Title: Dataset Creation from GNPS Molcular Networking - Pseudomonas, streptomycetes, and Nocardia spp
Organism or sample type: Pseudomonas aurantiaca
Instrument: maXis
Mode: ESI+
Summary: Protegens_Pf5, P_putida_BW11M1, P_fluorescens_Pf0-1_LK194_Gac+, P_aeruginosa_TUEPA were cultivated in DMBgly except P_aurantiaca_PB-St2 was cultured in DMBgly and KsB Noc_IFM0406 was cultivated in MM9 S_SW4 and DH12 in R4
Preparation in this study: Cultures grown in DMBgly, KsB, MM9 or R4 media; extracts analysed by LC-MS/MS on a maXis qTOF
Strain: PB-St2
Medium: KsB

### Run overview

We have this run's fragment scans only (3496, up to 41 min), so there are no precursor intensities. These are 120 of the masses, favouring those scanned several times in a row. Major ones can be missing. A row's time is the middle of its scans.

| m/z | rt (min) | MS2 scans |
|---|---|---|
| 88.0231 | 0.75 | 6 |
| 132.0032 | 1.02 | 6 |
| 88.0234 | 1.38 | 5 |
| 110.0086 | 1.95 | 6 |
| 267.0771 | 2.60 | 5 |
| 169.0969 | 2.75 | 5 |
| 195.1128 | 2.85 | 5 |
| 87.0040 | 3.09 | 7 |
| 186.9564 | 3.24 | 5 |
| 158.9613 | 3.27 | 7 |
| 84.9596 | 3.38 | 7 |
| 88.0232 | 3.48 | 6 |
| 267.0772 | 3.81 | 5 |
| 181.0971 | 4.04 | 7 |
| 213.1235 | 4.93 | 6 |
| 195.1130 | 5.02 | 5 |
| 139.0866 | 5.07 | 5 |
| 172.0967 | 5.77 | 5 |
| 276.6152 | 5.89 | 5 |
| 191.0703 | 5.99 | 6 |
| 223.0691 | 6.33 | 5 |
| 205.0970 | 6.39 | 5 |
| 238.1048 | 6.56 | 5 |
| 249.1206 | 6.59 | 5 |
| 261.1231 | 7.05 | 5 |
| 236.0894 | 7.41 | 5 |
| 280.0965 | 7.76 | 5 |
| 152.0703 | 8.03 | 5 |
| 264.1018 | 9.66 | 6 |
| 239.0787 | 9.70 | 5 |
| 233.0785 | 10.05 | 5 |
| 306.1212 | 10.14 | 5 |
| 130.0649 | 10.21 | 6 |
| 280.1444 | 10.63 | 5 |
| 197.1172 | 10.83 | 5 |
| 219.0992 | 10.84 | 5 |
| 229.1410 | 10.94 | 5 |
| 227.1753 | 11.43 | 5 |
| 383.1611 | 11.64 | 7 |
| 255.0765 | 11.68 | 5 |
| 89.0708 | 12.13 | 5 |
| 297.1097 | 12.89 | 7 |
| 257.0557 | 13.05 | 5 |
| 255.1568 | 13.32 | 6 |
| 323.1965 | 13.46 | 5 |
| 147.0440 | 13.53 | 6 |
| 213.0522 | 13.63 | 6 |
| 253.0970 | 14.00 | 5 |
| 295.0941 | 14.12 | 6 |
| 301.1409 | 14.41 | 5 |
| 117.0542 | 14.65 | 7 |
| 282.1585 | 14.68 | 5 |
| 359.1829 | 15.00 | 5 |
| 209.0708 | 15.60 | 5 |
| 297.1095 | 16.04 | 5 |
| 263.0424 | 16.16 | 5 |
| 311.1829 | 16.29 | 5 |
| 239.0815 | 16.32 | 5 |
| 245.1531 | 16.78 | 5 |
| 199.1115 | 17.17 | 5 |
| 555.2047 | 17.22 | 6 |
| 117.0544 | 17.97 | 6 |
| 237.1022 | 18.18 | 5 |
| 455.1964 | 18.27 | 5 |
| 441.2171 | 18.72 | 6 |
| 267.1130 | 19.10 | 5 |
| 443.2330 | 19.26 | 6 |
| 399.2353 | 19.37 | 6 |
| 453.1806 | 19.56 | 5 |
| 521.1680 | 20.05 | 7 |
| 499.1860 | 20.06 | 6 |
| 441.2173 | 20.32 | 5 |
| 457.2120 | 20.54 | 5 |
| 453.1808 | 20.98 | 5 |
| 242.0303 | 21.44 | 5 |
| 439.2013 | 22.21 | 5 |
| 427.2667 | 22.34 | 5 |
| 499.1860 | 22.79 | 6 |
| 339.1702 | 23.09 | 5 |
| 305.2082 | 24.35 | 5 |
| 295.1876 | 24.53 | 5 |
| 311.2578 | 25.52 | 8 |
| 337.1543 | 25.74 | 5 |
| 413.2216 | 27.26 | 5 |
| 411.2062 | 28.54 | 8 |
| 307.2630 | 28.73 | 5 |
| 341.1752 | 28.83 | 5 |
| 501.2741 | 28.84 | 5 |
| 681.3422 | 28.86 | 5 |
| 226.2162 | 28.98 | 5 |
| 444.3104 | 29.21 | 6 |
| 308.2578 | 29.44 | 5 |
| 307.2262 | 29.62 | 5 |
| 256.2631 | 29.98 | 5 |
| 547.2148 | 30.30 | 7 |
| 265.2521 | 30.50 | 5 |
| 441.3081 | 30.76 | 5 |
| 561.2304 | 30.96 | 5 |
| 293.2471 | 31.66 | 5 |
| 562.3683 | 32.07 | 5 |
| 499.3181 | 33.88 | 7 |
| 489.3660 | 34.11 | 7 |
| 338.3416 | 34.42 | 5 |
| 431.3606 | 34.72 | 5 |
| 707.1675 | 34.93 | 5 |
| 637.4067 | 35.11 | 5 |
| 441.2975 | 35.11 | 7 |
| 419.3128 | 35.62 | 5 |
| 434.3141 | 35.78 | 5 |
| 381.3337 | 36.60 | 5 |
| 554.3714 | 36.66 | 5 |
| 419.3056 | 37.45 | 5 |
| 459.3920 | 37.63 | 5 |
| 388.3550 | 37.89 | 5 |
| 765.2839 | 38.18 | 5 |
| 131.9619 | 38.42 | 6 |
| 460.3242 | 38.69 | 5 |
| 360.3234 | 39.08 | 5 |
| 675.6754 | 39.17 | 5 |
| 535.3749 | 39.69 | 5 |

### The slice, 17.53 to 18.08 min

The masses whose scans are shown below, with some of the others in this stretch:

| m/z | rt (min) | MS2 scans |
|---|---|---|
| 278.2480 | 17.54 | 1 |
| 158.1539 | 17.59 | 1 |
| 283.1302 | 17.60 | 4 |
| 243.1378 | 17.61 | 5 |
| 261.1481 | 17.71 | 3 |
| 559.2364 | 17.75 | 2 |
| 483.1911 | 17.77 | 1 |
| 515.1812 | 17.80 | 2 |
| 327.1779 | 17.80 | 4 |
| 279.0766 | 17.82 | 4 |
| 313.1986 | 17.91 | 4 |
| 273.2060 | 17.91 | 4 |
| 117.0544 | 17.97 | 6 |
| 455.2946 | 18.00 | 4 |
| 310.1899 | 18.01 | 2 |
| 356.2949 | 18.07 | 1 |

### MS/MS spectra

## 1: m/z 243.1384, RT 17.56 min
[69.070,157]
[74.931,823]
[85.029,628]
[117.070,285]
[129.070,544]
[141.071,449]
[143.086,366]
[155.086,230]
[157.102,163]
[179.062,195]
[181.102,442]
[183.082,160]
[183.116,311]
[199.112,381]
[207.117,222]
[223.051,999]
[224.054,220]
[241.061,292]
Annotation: Mass differences fit 2 H2O to 207.117. Fragments with one fitting formula: 157.102 C12H13+, 155.086 C12H11+, 143.086 C11H11+, 141.071 C11H9+, 129.070 C10H9+, 117.070 C9H9+, 85.029 C4H5O2+, 69.070 C5H9+. No formula scored well. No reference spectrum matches.

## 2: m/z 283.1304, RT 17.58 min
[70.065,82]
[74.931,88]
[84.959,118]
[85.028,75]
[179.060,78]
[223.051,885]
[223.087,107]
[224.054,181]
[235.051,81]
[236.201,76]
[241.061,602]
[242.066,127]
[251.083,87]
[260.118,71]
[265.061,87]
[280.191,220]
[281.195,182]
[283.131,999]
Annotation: Fragments with one fitting formula: 85.028 C4H5O2+, 70.065 C4H8N+. No formula scored well. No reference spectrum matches.

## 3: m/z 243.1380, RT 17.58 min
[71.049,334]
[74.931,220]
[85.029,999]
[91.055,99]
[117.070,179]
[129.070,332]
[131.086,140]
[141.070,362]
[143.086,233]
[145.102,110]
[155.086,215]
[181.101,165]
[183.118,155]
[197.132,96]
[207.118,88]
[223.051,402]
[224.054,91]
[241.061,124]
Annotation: Ion formula C16H19O2+; adduct and structure open. (p = 1.00).
Peaks:
71.049 C4H7O+
85.029 C4H5O2+
91.055 C7H7+
117.070 C9H9+
129.070 C10H9+
131.086 C10H11+
141.070 C11H9+
143.086 C11H11+
145.102 C11H13+
155.086 C12H11+
181.101 C14H13+
183.118 C14H15+
197.132 C15H17+
207.118 C16H15+

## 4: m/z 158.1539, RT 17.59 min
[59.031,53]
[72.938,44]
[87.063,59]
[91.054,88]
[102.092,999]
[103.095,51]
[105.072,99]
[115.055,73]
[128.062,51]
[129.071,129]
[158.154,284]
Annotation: Likely formula C9H19NO ([M+H]+, ion C9H20NO+). (p = 0.84).
Peaks:
102.092 C5H12NO+
158.154 C9H20NO+ (precursor)

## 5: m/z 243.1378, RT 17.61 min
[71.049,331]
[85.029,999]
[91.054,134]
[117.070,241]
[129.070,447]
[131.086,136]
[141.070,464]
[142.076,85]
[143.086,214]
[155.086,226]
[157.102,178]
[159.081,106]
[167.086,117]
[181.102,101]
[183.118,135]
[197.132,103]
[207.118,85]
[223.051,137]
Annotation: Ion formula C16H19O2+; adduct and structure open. (p = 0.99).
Peaks:
71.049 C4H7O+
85.029 C4H5O2+
91.054 C7H7+
117.070 C9H9+
129.070 C10H9+
131.086 C10H11+
141.070 C11H9+
143.086 C11H11+
155.086 C12H11+
157.102 C12H13+
159.081 C11H11O+
167.086 C13H11+
181.102 C14H13+
183.118 C14H15+
197.132 C15H17+
207.118 C16H15+

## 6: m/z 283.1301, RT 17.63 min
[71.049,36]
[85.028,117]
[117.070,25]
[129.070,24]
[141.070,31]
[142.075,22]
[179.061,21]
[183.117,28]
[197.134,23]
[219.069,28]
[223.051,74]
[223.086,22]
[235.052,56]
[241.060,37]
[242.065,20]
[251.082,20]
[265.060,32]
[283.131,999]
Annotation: Ion formula C16H20NaO3+; adduct and structure open. Another ion of the same compound would help confirm this.

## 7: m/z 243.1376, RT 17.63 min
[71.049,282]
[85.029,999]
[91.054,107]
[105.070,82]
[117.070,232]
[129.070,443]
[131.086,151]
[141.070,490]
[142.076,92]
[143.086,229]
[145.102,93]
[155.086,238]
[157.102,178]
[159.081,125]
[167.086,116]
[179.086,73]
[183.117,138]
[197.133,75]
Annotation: Ion formula C16H19O2+; adduct and structure open. (p = 0.99).
Peaks:
71.049 C4H7O+
85.029 C4H5O2+
91.054 C7H7+
105.070 C8H9+
117.070 C9H9+
129.070 C10H9+
131.086 C10H11+
141.070 C11H9+
143.086 C11H11+
145.102 C11H13+
155.086 C12H11+
157.102 C12H13+
159.081 C11H11O+
167.086 C13H11+
179.086 C14H11+
183.117 C14H15+
197.133 C15H17+

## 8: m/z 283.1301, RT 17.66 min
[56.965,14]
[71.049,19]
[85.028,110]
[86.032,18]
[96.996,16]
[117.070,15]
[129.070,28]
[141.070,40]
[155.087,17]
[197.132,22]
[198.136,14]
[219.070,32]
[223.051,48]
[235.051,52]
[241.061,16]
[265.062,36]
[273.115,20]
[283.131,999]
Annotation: Ion formula C16H20NaO3+; adduct and structure open. Another ion of the same compound would help confirm this.

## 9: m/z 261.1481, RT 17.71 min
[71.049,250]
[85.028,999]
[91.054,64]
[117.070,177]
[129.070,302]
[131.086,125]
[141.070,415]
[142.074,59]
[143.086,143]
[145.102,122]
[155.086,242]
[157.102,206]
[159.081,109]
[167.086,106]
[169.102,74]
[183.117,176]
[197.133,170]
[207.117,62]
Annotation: Ion formula C16H21O3+; adduct and structure open. (p = 1.00).
Peaks:
71.049 C4H7O+
85.028 C4H5O2+
91.054 C7H7+
117.070 C9H9+
129.070 C10H9+
131.086 C10H11+
141.070 C11H9+
143.086 C11H11+
145.102 C11H13+
155.086 C12H11+
157.102 C12H13+
159.081 C11H11O+
167.086 C13H11+
169.102 C13H13+
183.117 C14H15+
197.133 C15H17+
207.117 C16H15+

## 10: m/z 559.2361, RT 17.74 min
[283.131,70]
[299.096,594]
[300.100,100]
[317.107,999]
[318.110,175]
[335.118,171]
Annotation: No formula scored well. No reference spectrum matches.

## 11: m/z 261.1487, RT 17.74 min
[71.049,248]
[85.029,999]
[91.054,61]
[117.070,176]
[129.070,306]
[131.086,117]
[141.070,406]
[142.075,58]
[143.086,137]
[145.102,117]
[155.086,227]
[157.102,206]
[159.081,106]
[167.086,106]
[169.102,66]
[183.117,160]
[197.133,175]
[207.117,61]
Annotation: Ion formula C16H21O3+; adduct and structure open. (p = 1.00).
Peaks:
71.049 C4H7O+
85.029 C4H5O2+
91.054 C7H7+
117.070 C9H9+
129.070 C10H9+
131.086 C10H11+
141.070 C11H9+
143.086 C11H11+
145.102 C11H13+
155.086 C12H11+
157.102 C12H13+
159.081 C11H11O+
167.086 C13H11+
169.102 C13H13+
183.117 C14H15+
197.133 C15H17+
207.117 C16H15+

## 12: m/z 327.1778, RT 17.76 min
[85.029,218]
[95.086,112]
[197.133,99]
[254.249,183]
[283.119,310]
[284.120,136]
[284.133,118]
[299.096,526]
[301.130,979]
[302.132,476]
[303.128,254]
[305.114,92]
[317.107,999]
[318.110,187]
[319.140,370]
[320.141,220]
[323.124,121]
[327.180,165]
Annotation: Fragments with one fitting formula: 95.086 C7H11+, 85.029 C4H5O2+. No formula scored well. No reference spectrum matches.

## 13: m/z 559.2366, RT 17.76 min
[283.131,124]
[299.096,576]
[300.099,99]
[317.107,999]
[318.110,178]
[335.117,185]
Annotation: No formula scored well. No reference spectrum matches.

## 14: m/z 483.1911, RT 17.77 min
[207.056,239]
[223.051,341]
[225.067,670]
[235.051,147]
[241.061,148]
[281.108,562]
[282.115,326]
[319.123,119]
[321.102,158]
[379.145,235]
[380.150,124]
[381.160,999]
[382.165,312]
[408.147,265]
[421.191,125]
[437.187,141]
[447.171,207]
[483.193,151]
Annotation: Mass differences fit 2 H2O to 447.171, CH2O2 to 437.187. Candidate ion formulas, none certain: C29H27N2O5+, score 0.88. The first would be C29H26N2O5 as [M+H]+. If C29H27N2O5+: peaks explained: 447.171 C29H23N2O3+, 437.187 C28H25N2O3+, 421.191 C28H25N2O2+, 381.160 C25H21N2O2+, 380.150 C22H22NO5+, 379.145 C25H19N2O2+, 321.102 C22H13N2O+, 319.123 C23H15N2+, 281.108 C20H13N2+, 241.061 C13H9N2O3+, 225.067 C13H9N2O2+, 223.051 C13H7N2O2+, 207.056 C13H7N2O+. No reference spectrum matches.

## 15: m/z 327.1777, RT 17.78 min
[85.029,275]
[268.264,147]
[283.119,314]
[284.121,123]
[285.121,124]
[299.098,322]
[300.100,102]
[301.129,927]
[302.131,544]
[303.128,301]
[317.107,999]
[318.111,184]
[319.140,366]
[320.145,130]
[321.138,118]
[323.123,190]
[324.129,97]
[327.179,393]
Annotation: Fragments with one fitting formula: 85.029 C4H5O2+. No formula scored well. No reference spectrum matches.

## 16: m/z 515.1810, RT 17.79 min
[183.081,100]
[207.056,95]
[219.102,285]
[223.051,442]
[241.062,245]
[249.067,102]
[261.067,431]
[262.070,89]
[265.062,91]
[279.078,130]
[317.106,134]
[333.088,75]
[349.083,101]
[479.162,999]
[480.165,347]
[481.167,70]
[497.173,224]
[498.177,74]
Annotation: Likely formula C29H26N2O7 ([M+H]+, ion C29H27N2O7+). (p = 0.82).
Peaks:
183.081 C13H11O+
207.056 C13H7N2O+
219.102 C13H15O3+
223.051 C13H7N2O2+
241.062 C13H9N2O3+
249.067 C15H9N2O2+
261.067 C16H9N2O2+
265.062 C15H9N2O3+
279.078 C16H11N2O3+
317.106 C20H15NO3+•
333.088 C19H13N2O4+
349.083 C19H13N2O5+
479.162 C29H23N2O5+
497.173 C29H25N2O6+

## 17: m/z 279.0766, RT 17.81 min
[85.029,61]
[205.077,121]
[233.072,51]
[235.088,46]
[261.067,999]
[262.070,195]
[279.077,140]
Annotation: Ion formula C16H11N2O3+; adduct and structure open. (p = 0.99).
Peaks:
85.029 C4H5O2+
205.077 C14H9N2+
233.072 C15H9N2O+
235.088 C15H11N2O+
261.067 C16H9N2O2+
279.077 C16H11N2O3+ (precursor)

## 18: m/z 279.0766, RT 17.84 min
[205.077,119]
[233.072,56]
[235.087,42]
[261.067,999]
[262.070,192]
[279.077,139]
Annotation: Ion formula C16H11N2O3+; adduct and structure open. (p = 0.99).
Peaks:
205.077 C14H9N2+
233.072 C15H9N2O+
235.087 C15H11N2O+
261.067 C16H9N2O2+
279.077 C16H11N2O3+ (precursor)

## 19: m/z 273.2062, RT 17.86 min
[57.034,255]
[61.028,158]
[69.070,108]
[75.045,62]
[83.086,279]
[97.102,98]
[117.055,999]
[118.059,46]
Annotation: Likely formula C15H28O4 ([M+H]+, ion C15H29O4+). (p = 0.92).
Peaks:
57.034 C3H5O+
61.028 C2H5O2+
69.070 C5H9+
75.045 C3H7O2+
83.086 C6H11+
97.102 C7H13+
117.055 C5H9O3+
Ranked candidates for C15H28O4 [M+H]+:
(2-nonyl-1,3-dioxolan-4-yl)methyl acetate, CCCCCCCCCC1OCC(COC(C)=O)O1, p=0.43
something else, p=0.57

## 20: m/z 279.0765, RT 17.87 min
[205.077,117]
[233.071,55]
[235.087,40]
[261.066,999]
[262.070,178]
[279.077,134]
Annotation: Level 3: related to the [M+H]+ ion of Indirubin-3'-monoxime, O=Nc1c(-c2c(O)[nH]c3ccccc23)[nH]c2ccccc12, with +O -HN (+0.9840 Da). Ion C16H11N2O3+, neutral C16H10N2O3. Suggests NH replaced by O (such as amide to acid). The link is tentative.
Peaks:
205.077 C14H9N2+
233.071 C15H9N2O+
235.087 C15H11N2O+
261.066 C16H9N2O2+
279.077 C16H11N2O3+ (precursor)

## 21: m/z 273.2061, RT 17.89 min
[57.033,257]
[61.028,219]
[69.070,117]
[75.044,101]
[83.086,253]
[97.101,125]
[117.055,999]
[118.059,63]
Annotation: Likely formula C15H28O4 ([M+H]+, ion C15H29O4+). (p = 0.92).
Peaks:
57.033 C3H5O+
61.028 C2H5O2+
69.070 C5H9+
75.044 C3H7O2+
83.086 C6H11+
97.101 C7H13+
117.055 C5H9O3+
Ranked candidates for C15H28O4 [M+H]+:
(2-nonyl-1,3-dioxolan-4-yl)methyl acetate, CCCCCCCCCC1OCC(COC(C)=O)O1, p=0.43
something else, p=0.57

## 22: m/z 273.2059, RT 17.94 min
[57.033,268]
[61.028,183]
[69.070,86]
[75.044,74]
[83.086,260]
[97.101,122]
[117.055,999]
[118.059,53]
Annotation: Likely formula C15H28O4 ([M+H]+, ion C15H29O4+). (p = 0.93).
Peaks:
57.033 C3H5O+
61.028 C2H5O2+
69.070 C5H9+
75.044 C3H7O2+
83.086 C6H11+
97.101 C7H13+
117.055 C5H9O3+
Ranked candidates for C15H28O4 [M+H]+:
(2-nonyl-1,3-dioxolan-4-yl)methyl acetate, CCCCCCCCCC1OCC(COC(C)=O)O1, p=0.43
something else, p=0.57

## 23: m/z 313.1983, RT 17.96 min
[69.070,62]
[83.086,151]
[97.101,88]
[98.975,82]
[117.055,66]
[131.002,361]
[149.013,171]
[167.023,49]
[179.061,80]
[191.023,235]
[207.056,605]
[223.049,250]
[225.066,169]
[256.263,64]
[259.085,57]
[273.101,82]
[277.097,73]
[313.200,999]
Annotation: Fragments with one fitting formula: 117.055 C5H9O3+, 97.101 C7H13+, 83.086 C6H11+, 69.070 C5H9+. No formula scored well. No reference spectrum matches.

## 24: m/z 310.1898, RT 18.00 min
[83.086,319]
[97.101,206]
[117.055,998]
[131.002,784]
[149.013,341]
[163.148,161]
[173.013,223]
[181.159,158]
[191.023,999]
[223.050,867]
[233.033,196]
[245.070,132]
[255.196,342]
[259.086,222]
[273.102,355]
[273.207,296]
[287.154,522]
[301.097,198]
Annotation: Fragments with one fitting formula: 163.148 C12H19+, 117.055 C5H9O3+, 97.101 C7H13+, 83.086 C6H11+. No formula scored well. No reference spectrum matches.

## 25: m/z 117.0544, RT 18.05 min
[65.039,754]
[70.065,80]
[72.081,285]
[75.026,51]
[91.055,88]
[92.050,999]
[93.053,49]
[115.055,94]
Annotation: Best ion formula, uncertain: C5H9O3+. The call may need more than this one scan. Much of the strong signal is not assigned to this ion.

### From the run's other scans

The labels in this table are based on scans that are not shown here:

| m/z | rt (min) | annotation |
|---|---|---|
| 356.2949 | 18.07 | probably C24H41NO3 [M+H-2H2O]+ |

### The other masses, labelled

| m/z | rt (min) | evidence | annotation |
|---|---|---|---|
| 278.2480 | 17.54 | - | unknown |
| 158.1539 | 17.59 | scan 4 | probably C9H19NO [M+H]+ |
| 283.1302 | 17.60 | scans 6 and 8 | probably C16H20NaO3+ |
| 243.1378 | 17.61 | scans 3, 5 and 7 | C16H19O2+ |
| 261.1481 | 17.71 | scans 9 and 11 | C16H21O3+ |
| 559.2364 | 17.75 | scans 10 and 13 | unknown |
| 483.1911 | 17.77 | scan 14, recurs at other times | unknown (perhaps background, or a peak's tail) |
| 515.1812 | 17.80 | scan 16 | probably C29H26N2O7 [M+H]+ |
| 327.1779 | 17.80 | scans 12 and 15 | unknown |
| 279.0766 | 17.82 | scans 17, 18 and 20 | probably C16H10N2O3 [M+H]+ |
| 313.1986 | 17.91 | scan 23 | unknown |
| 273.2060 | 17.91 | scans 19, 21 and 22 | probably C15H28O4 [M+H]+ |
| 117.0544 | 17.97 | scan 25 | tentatively C5H9O3+ (the spectrum may be mixed) |
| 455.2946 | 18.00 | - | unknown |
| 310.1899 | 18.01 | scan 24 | unknown |